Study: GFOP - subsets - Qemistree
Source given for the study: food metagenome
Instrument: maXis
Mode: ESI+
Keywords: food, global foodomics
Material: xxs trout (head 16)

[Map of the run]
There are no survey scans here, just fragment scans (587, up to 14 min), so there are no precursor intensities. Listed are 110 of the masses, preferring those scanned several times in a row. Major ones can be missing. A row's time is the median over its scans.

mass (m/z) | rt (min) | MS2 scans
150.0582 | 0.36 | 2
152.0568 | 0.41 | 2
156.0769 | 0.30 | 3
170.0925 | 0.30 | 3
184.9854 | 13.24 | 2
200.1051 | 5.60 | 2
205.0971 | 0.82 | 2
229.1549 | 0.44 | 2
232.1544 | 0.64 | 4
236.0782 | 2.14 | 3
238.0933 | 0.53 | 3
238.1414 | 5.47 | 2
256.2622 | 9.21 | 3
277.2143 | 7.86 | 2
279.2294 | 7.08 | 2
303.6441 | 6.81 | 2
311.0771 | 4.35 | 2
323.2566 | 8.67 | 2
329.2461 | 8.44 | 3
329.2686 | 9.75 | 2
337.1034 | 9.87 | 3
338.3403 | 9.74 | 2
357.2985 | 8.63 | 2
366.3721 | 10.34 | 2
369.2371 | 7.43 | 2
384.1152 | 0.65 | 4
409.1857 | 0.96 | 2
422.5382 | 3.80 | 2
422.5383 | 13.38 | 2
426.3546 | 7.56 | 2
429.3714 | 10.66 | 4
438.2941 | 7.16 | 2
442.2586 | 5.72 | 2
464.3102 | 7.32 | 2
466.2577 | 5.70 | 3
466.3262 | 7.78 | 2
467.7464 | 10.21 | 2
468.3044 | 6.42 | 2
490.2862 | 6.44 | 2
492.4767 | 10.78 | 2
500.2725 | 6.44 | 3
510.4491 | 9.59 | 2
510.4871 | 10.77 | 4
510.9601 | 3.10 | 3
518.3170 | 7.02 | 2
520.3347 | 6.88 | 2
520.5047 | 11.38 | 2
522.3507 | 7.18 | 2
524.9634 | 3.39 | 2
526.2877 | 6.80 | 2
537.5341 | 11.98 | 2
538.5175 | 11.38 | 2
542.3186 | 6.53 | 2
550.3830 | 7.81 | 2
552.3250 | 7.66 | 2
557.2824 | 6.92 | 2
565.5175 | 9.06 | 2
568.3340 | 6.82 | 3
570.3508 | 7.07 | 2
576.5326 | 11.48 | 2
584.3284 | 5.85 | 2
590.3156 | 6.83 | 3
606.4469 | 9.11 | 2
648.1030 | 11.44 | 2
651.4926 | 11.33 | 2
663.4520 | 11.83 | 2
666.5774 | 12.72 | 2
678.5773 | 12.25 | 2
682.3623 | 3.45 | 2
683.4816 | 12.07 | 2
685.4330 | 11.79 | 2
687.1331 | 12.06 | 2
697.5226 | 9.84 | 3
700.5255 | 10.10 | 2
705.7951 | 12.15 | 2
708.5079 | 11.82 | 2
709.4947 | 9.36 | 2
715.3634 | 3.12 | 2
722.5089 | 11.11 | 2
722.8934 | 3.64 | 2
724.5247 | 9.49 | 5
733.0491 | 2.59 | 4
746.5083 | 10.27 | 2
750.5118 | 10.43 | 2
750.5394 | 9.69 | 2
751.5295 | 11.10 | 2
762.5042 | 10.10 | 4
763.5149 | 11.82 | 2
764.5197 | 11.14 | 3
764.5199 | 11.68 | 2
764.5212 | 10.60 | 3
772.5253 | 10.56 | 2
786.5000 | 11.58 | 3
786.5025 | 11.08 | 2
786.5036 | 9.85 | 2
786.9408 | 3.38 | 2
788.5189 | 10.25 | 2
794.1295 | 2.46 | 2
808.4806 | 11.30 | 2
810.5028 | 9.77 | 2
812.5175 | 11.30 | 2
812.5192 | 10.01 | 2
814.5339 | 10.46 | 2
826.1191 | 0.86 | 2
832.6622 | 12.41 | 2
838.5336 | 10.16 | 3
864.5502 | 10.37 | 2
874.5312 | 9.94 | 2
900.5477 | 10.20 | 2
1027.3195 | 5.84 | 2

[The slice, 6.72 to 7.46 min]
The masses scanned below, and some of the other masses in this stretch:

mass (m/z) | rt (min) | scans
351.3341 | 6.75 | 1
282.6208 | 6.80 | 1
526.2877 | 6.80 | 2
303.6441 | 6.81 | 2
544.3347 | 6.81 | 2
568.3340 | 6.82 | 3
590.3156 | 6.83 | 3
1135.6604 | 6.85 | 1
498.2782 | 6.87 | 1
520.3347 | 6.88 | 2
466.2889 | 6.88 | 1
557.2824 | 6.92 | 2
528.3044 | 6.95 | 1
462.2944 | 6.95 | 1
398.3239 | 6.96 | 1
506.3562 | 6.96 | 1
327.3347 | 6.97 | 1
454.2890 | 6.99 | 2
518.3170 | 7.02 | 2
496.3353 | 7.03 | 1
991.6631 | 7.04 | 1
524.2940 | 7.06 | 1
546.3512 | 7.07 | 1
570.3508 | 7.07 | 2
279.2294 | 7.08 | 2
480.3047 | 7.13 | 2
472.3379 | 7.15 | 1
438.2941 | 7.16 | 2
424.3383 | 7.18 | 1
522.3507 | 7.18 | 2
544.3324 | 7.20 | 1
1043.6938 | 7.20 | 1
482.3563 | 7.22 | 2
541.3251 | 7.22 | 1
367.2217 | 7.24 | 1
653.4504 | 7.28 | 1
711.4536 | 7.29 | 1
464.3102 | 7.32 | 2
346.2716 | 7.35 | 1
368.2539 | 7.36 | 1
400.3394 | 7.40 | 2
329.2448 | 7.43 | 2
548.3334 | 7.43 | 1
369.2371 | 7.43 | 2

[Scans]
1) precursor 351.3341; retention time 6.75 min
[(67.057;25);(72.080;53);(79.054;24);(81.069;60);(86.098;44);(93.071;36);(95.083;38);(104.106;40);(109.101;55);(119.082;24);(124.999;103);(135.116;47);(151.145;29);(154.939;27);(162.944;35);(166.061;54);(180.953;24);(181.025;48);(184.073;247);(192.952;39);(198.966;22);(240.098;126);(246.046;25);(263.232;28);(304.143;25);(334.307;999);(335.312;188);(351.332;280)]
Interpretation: Tentatively the lipid FA 18:2 amide of putrescine (C22H42N2O, [M+H]+). Estimated probability 0.66.
Annotated peaks:
- m/z 72.080 C4H10N+
- m/z 81.069 C6H9+
- m/z 104.106 C5H14NO+
- m/z 109.101 C8H13+
- m/z 135.116 C10H15+
- m/z 334.307 C22H40NO+ (NH3 lost)
- m/z 351.332 C22H43N2O+ (precursor)

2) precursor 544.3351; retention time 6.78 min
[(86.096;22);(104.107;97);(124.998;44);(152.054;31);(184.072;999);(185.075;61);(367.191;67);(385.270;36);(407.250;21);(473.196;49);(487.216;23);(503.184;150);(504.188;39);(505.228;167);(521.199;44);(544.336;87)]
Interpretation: Fragments are those of a lysophosphatidylcholine. Mass fits LPC 20:4, C28H50NO7P, as [M+H]+.
Annotated peaks:
- m/z 104.107 C5H14NO+
- m/z 124.998 C2H6O4P+
- m/z 184.072 C5H15NO4P+
- m/z 544.336 C28H51NO7P+ (precursor)

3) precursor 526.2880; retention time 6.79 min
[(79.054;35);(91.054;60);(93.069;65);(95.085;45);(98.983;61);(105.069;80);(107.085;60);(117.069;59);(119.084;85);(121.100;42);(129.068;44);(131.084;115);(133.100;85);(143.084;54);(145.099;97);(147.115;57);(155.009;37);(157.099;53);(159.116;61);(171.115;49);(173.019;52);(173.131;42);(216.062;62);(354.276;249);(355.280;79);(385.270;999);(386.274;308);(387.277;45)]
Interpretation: LPE 22:6, C27H44NO7P, [M+H]+; lysophosphatidylethanolamine by its class-specific fragments. The chain is known only by its carbons and double bonds.
Annotated peaks:
- m/z 91.054 C7H7+
- m/z 93.069 C7H9+
- m/z 95.085 C7H11+
- m/z 98.983 H4O4P+
- m/z 105.069 C8H9+
- m/z 107.085 C8H11+
- m/z 117.069 C9H9+
- m/z 119.084 C9H11+
- m/z 121.100 C9H13+
- m/z 129.068 C10H9+
- m/z 131.084 C10H11+
- m/z 133.100 C10H13+
- m/z 143.084 C11H11+
- m/z 145.099 C11H13+
- m/z 147.115 C11H15+
- m/z 157.099 C12H13+
- m/z 159.116 C12H15+
- m/z 171.115 C13H15+
- m/z 173.019 C3H10O6P+
- m/z 173.131 C13H17+
- m/z 216.062 C5H15NO6P+

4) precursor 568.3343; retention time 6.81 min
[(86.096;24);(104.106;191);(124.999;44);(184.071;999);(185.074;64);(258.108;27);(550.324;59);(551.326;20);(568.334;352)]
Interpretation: Lipid: LPC 22:6 (C30H50NO7P, [M+H]+).
Annotated peaks:
- m/z 104.106 C5H14NO+
- m/z 124.999 C2H6O4P+
- m/z 184.071 C5H15NO4P+
- m/z 550.324 C30H49NO6P+ (H2O lost)
- m/z 568.334 C30H51NO7P+ (precursor)

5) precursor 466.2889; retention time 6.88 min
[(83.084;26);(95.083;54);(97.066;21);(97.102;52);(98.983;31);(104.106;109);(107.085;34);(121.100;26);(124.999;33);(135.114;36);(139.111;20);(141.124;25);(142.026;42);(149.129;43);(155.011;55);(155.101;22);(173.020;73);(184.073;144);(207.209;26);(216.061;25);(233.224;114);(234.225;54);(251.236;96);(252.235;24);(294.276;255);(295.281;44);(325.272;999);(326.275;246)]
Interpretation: Composition C22H45NO7P+; not identified further. Estimated probability 1.00. Class: Glycerophospholipids.
Annotated peaks:
- m/z 95.083 C7H11+
- m/z 97.102 C7H13+
- m/z 104.106 C5H14NO+
- m/z 142.026 C2H9NO4P+
- m/z 173.020 C3H10O6P+
- m/z 233.224 C17H29+
- m/z 251.236 C17H31O+
- m/z 294.276 C19H36NO+ (C3H9O6P lost)
- m/z 325.272 C20H37O3+ (C2H8NO4P lost)

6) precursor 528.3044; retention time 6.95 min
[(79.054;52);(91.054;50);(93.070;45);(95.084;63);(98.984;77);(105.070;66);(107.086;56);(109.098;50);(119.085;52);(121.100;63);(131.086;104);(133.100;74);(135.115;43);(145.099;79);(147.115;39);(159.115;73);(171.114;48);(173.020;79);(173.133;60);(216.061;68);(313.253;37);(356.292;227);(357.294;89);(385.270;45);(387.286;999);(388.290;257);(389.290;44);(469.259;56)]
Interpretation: lysophosphatidylethanolamine; LPE 22:5; C27H46NO7P; [M+H]+.
Annotated peaks:
- m/z 79.054 C6H7+
- m/z 91.054 C7H7+
- m/z 93.070 C7H9+
- m/z 95.084 C7H11+
- m/z 98.984 H4O4P+
- m/z 105.070 C8H9+
- m/z 107.086 C8H11+
- m/z 119.085 C9H11+
- m/z 121.100 C9H13+
- m/z 131.086 C10H11+
- m/z 133.100 C10H13+
- m/z 135.115 C10H15+
- m/z 145.099 C11H13+
- m/z 159.115 C12H15+
- m/z 173.020 C3H10O6P+
- m/z 173.133 C13H17+
- m/z 216.061 C5H15NO6P+
- m/z 356.292 C24H38NO+ (C3H9O6P lost)
- m/z 387.286 C25H39O3+ (C2H8NO4P lost)

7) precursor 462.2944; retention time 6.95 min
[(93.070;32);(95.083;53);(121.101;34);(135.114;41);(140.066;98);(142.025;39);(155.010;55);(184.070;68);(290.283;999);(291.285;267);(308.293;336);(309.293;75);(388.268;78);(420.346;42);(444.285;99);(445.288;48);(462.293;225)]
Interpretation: Likely the lipid LPE O-18:3 (C23H44NO6P, [M+H]+). Estimated probability 0.84.
Annotated peaks:
- m/z 95.083 C7H11+
- m/z 290.283 C20H36N+ (C3H9O6P lost)
- m/z 308.293 C20H38NO+ (C3H7O5P lost)
- m/z 444.285 C23H43NO5P+ (H2O lost)
- m/z 462.293 C23H45NO6P+ (precursor)

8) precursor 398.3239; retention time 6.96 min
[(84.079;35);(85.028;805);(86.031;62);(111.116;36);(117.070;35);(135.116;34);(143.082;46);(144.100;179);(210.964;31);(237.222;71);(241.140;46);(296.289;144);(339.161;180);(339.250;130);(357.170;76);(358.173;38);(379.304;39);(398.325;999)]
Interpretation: [M+H]+ of CAR 16:1, C23H43NO4 (rule-based lipid annotation). Double-bond position and branching are not determined.
Annotated peaks:
- m/z 84.079 C5H10N+
- m/z 85.028 C4H5O2+
- m/z 111.116 C8H15+
- m/z 117.070 C9H9+
- m/z 135.116 C10H15+
- m/z 144.100 C7H14NO2+
- m/z 237.222 C16H29O+ (C7H15NO3 lost)
- m/z 241.140 C13H21O4+ (C10H23N lost)
- m/z 339.250 C20H35O4+ (C3H9N lost)
- m/z 398.325 C23H44NO4+ (precursor)

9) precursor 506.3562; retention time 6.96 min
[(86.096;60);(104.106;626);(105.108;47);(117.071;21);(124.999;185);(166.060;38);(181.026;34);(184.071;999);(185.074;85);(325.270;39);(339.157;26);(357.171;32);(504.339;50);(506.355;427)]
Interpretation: Tentatively the lipid LPC O-18:2 (C26H52NO6P, [M+H]+). Estimated probability 0.50.
Annotated peaks:
- m/z 86.096 C5H12N+
- m/z 104.106 C5H14NO+
- m/z 124.999 C2H6O4P+
- m/z 184.071 C5H15NO4P+
- m/z 506.355 C26H53NO6P+ (precursor)

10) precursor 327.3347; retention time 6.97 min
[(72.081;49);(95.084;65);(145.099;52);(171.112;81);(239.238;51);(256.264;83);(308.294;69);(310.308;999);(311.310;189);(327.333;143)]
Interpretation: C20H43N2O+; most likely C20H42N2O as [M+H]+. No structure assigned. Estimated probability 0.99.
Annotated peaks:
- m/z 72.081 C4H10N+
- m/z 95.084 C7H11+
- m/z 239.238 C16H31O+ (C4H12N2 lost)
- m/z 256.264 C16H34NO+ (C4H9N lost)
- m/z 310.308 C20H40NO+ (NH3 lost)
- m/z 327.333 C20H43N2O+ (precursor)

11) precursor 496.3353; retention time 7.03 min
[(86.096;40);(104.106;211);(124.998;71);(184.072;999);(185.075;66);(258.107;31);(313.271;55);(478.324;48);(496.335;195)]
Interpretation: LPC 16:0, C24H50NO7P, [M+H]+; lysophosphatidylcholine by its class-specific fragments.
Annotated peaks:
- m/z 86.096 C5H12N+
- m/z 104.106 C5H14NO+
- m/z 124.998 C2H6O4P+
- m/z 184.072 C5H15NO4P+
- m/z 313.271 C19H37O3+ (C5H14NO4P lost)
- m/z 478.324 C24H49NO6P+ (H2O lost)
- m/z 496.335 C24H51NO7P+ (precursor)

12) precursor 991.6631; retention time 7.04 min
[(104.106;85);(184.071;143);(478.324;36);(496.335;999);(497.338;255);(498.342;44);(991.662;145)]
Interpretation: Comes out with scan 11, and together they fit one molecule, C24H50NO7P, as [M+H]+ there and [2M+H]+ here. So this ion is probably C48H101N2O14P2+.
Annotated peaks:
- m/z 104.106 C5H14NO+
- m/z 184.071 C5H15NO4P+
- m/z 991.662 C48H101N2O14P2+ (precursor)

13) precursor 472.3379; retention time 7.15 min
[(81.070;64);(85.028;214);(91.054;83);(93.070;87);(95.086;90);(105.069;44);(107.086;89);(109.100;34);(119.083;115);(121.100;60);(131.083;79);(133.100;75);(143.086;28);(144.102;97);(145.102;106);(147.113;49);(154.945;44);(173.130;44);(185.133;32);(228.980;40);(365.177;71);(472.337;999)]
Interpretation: Composition C29H46NO4+; not identified further. Estimated probability 1.00.
Annotated peaks:
- m/z 81.070 C6H9+
- m/z 85.028 C4H5O2+
- m/z 91.054 C7H7+
- m/z 93.070 C7H9+
- m/z 95.086 C7H11+
- m/z 105.069 C8H9+
- m/z 107.086 C8H11+
- m/z 109.100 C8H13+
- m/z 121.100 C9H13+
- m/z 131.083 C10H11+
- m/z 133.100 C10H13+
- m/z 143.086 C11H11+
- m/z 144.102 C7H14NO2+
- m/z 145.102 C11H13+
- m/z 173.130 C13H17+
- m/z 185.133 C14H17+
- m/z 472.337 C29H46NO4+ (precursor)

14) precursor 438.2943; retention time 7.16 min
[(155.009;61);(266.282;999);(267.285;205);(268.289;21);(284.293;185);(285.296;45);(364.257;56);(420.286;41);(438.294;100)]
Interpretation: Level 3: C21H44NO6P | [M+H]+ | LPE O-16:1 or isomer. Double-bond position and branching are not determined.
Annotated peaks:
- m/z 155.009 C3H8O5P+
- m/z 266.282 C18H36N+ (C3H9O6P lost)
- m/z 284.293 C18H38NO+ (C3H7O5P lost)
- m/z 364.257 C18H39NO4P+ (C3H6O2 lost)
- m/z 420.286 C21H43NO5P+ (H2O lost)
- m/z 438.294 C21H45NO6P+ (precursor)

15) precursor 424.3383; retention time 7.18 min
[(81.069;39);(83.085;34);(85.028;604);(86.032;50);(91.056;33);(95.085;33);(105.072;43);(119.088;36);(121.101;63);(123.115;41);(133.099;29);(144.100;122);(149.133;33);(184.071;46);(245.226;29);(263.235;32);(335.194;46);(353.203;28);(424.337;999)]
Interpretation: Likely the lipid CAR 18:2 (C25H46NO4, [M]+). This scan alone may not settle the call. Estimated probability 0.84.
Annotated peaks:
- m/z 81.069 C6H9+
- m/z 83.085 C6H11+
- m/z 85.028 C4H5O2+
- m/z 95.085 C7H11+
- m/z 121.101 C9H13+
- m/z 123.115 C9H15+
- m/z 133.099 C10H13+
- m/z 144.100 C7H14NO2+
- m/z 149.133 C11H17+
- m/z 245.226 C18H29+ (C7H17NO4 lost)
- m/z 263.235 C18H31O+ (C7H15NO3 lost)
- m/z 424.337 C25H46NO4+ (precursor)

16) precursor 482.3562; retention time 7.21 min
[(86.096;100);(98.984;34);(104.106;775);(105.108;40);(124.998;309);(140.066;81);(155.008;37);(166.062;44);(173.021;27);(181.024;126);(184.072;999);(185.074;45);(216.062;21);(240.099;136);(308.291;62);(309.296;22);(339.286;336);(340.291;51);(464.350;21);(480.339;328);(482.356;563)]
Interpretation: Tentative: LPC O-16:0 (C24H52NO6P, [M+H]+).
Annotated peaks:
- m/z 86.096 C5H12N+
- m/z 98.984 H4O4P+
- m/z 104.106 C5H14NO+
- m/z 124.998 C2H6O4P+
- m/z 166.062 C5H13NO3P+
- m/z 184.072 C5H15NO4P+
- m/z 482.356 C24H53NO6P+ (precursor)

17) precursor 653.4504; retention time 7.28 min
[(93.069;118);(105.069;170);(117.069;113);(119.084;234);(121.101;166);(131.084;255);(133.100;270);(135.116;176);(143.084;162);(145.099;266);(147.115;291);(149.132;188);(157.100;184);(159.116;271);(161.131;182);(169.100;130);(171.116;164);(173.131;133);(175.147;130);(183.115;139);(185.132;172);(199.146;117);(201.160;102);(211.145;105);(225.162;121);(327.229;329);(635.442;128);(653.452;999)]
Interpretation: Possibly a dimer of the ion at 327.229. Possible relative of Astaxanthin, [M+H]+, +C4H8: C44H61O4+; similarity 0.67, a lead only. Ranked ion formulas (unconfirmed): C44H61O4+ 0.51; C33H65O12+ 0.19; C39H61N2O6+ 0.08. If right, neutral C44H60O4, [M+H]+. If C44H61O4+: assigned ions: 635.442 C44H59O3+, 327.229 C22H31O2+, 225.162 C17H21+, 211.145 C16H19+, 201.160 C15H21+, 199.146 C15H19+, 185.132 C14H17+, 183.115 C14H15+, 175.147 C13H19+, 173.131 C13H17+, 171.116 C13H15+, 169.100 C13H13+, 161.131 C12H17+, 159.116 C12H15+, 157.100 C12H13+, 149.132 C11H17+, 147.115 C11H15+, 145.099 C11H13+, 143.084 C11H11+, 135.116 C10H15+, 133.100 C10H13+, 131.084 C10H11+, 121.101 C9H13+, 119.084 C9H11+, 117.069 C9H9+, 105.069 C8H9+, 93.069 C7H9+. Mass differences fit H2O to 635.442.

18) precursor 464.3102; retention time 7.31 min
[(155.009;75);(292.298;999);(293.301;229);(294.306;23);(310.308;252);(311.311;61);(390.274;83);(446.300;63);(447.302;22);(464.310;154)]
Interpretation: C23H47NO6P+; most likely C23H46NO6P as [M+H]+. No structure assigned. Estimated probability 0.99.
Candidates for C23H46NO6P [M+H]+, with the chance of each:
- CCCCCC=CCC=CCCCCCCCCNCCOP(=O)(O)OCC(O)CO (in silico): 0.14
- other: 0.86
Annotated peaks:
- m/z 155.009 C3H8O5P+
- m/z 292.298 C20H38N+ (C3H9O6P lost)
- m/z 310.308 C20H40NO+ (C3H7O5P lost)
- m/z 390.274 C20H41NO4P+ (C3H6O2 lost)
- m/z 446.300 C23H45NO5P+ (H2O lost)
- m/z 464.310 C23H47NO6P+ (precursor)

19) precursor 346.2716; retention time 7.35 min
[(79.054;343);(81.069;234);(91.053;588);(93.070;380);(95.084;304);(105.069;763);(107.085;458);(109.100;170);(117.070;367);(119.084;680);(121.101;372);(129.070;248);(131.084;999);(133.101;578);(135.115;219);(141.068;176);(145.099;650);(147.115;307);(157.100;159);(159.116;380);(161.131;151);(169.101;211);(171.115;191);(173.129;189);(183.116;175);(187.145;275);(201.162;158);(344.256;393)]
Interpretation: Composition C22H36NO2+; not identified further. Estimated probability 1.00.
Annotated peaks:
- m/z 79.054 C6H7+
- m/z 81.069 C6H9+
- m/z 91.053 C7H7+
- m/z 93.070 C7H9+
- m/z 95.084 C7H11+
- m/z 105.069 C8H9+
- m/z 107.085 C8H11+
- m/z 109.100 C8H13+
- m/z 117.070 C9H9+
- m/z 119.084 C9H11+
- m/z 121.101 C9H13+
- m/z 129.070 C10H9+
- m/z 131.084 C10H11+
- m/z 133.101 C10H13+
- m/z 135.115 C10H15+
- m/z 141.068 C11H9+
- m/z 145.099 C11H13+
- m/z 147.115 C11H15+ (C11H21NO2 lost)
- m/z 157.100 C12H13+ (C10H23NO2 lost)
- m/z 159.116 C12H15+ (C10H21NO2 lost)
- m/z 161.131 C12H17+ (C10H19NO2 lost)
- m/z 169.101 C13H13+
- m/z 171.115 C13H15+ (C9H21NO2 lost)
- m/z 183.116 C14H15+
- m/z 187.145 C14H19+ (C8H17NO2 lost)
- m/z 201.162 C15H21+ (C7H15NO2 lost)

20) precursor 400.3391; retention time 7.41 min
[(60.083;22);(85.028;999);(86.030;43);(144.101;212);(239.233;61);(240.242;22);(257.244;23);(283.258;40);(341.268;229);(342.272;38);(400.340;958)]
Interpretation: Composition C23H46NO4+; not identified further. Estimated probability 1.00.
Annotated peaks:
- m/z 85.028 C4H5O2+
- m/z 144.101 C7H14NO2+
- m/z 283.258 C18H35O2+ (C5H11NO2 lost)
- m/z 341.268 C20H37O4+ (C3H9N lost)
- m/z 400.340 C23H46NO4+ (precursor)

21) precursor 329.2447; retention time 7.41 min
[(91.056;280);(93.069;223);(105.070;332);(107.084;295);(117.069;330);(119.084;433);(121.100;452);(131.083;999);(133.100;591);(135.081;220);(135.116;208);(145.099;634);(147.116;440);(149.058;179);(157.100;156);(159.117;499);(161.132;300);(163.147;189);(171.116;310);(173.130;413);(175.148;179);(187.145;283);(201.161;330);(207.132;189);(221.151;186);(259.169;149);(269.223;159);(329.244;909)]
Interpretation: Tentative: FA 22:6 (C22H32O2, [M+H]+).
Annotated peaks:
- m/z 91.056 C7H7+
- m/z 93.069 C7H9+
- m/z 105.070 C8H9+
- m/z 107.084 C8H11+
- m/z 117.069 C9H9+
- m/z 119.084 C9H11+
- m/z 121.100 C9H13+
- m/z 131.083 C10H11+ (C12H22O2 lost)
- m/z 133.100 C10H13+ (C12H20O2 lost)
- m/z 135.081 C9H11O+ (C13H22O lost)
- m/z 135.116 C10H15+ (C12H18O2 lost)
- m/z 145.099 C11H13+ (C11H20O2 lost)
- m/z 147.116 C11H15+ (C11H18O2 lost)
- m/z 157.100 C12H13+ (C10H20O2 lost)
- m/z 159.117 C12H15+ (C10H18O2 lost)
- m/z 161.132 C12H17+ (C10H16O2 lost)
- m/z 163.147 C12H19+ (C10H14O2 lost)
- m/z 171.116 C13H15+ (C9H18O2 lost)
- m/z 173.130 C13H17+ (C9H16O2 lost)
- m/z 175.148 C13H19+ (C9H14O2 lost)
- m/z 201.161 C15H21+ (C7H12O2 lost)
- m/z 269.223 C20H29+ (C2H4O2 lost)
- m/z 329.244 C22H33O2+ (precursor)

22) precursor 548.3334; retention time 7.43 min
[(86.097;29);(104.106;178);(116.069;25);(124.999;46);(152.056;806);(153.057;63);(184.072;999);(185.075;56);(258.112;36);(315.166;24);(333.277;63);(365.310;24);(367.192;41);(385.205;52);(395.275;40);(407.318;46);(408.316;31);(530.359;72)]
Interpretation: C27H51NO8P+; most likely C27H50NO8P as [M+H]+. No structure assigned. Estimated probability 0.84. Class: Glycerophospholipids. This scan alone may not settle the call.
Candidates for C27H50NO8P [M+H]+, with the chance of each:
- CCCCCc1oc(CCCCCCCCCCC(=O)OC(CO)COP(=O)(O)OCCN)c(C)c1C (in silico): 0.09
- CCCCCc1oc(CCCCCCCCCCC(=O)OCC(O)COP(=O)(O)OCCN)c(C)c1C (in silico): 0.04
- other: 0.87
Annotated peaks:
- m/z 104.106 C5H14NO+
- m/z 124.999 C2H6O4P+
- m/z 152.056 C4H10NO5+
- m/z 184.072 C5H15NO4P+
- m/z 333.277 C22H37O2+
- m/z 407.318 C25H43O4+ (C2H8NO4P lost)

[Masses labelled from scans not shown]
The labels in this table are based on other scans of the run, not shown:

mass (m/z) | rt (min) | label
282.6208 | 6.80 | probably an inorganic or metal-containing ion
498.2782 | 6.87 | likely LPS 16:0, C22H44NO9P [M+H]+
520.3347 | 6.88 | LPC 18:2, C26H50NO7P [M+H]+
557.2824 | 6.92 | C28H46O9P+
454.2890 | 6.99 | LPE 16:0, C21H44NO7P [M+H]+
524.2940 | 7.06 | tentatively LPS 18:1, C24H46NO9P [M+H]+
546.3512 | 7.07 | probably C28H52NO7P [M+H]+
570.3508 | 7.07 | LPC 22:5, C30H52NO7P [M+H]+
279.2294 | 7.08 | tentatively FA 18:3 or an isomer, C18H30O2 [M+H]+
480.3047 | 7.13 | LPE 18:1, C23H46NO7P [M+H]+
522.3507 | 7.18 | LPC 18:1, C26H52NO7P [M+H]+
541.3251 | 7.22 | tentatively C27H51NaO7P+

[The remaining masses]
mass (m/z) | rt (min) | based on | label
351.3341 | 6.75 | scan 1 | tentatively FA 18:2 amide of putrescine, C22H42N2O [M+H]+
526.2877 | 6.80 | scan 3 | LPE 22:6, C27H44NO7P [M+H]+
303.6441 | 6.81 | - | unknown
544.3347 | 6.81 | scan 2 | LPC 20:4, C28H50NO7P [M+H]+
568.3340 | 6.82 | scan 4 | LPC 22:6, C30H50NO7P [M+H]+
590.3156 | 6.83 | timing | probably [M+Na]+ of the molecule that gives 568.3340 (LPC 22:6)
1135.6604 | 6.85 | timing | probably [2M+H]+ of the molecule that gives 568.3340 (LPC 22:6)
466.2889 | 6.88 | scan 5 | C22H45NO7P+
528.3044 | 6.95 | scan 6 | LPE 22:5, C27H46NO7P [M+H]+
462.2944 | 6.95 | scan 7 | likely LPE O-18:3, C23H44NO6P [M+H]+
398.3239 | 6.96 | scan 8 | CAR 16:1, C23H43NO4 [M+H]+
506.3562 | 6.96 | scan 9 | tentatively LPC O-18:2, C26H52NO6P [M+H]+
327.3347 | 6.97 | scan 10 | probably C20H42N2O [M+H]+
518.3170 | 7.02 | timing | probably [M+Na]+ of the molecule that gives 496.3353 (LPC 16:0)
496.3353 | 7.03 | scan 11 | LPC 16:0, C24H50NO7P [M+H]+
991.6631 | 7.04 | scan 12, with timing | probably [2M+H]+ of the molecule that gives 496.3353 (LPC 16:0)
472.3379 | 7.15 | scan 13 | C29H46NO4+
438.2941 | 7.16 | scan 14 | tentatively LPE O-16:1 or an isomer, C21H44NO6P [M+H]+
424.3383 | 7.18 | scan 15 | likely CAR 18:2, C25H46NO4 [M]+
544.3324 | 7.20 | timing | probably [M+Na]+ of the molecule that gives 522.3507 (LPC 18:1)
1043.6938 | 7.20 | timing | probably [2M+H]+ of the molecule that gives 522.3507 (LPC 18:1)
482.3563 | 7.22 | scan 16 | tentatively LPC O-16:0 or an isomer, C24H52NO6P [M+H]+
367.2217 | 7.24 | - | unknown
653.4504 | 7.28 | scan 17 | unknown
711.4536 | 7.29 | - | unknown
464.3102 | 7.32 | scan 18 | probably C23H46NO6P [M+H]+
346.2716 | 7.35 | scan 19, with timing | probably [M+NH4]+ of the molecule that gives 329.2448 (tentatively FA 22:6 or an isomer)
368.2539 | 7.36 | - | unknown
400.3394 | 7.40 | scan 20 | C23H46NO4+
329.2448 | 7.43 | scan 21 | tentatively FA 22:6 or an isomer, C22H32O2 [M+H]+
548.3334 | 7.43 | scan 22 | probably C27H50NO8P [M+H]+
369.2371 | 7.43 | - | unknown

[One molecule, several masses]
- At 6.82 min, 3 masses probably come from one molecule, LPC 22:6 (C30H50NO7P): 568.3340 [M+H]+, 590.3156 [M+Na]+ and 1135.6604 [2M+H]+.
- At 7.03 min, 3 masses probably come from one molecule, LPC 16:0 (C24H50NO7P): 496.3353 [M+H]+, 518.3170 [M+Na]+ and 991.6631 [2M+H]+.
- At 7.18 min, 3 masses probably come from one molecule, LPC 18:1 (C26H52NO7P): 522.3507 [M+H]+, 544.3324 [M+Na]+ and 1043.6938 [2M+H]+.
- At 7.43 min, 2 masses probably come from one molecule, tentatively FA 22:6 or an isomer (C22H32O2): 329.2448 [M+H]+ and 346.2716 [M+NH4]+.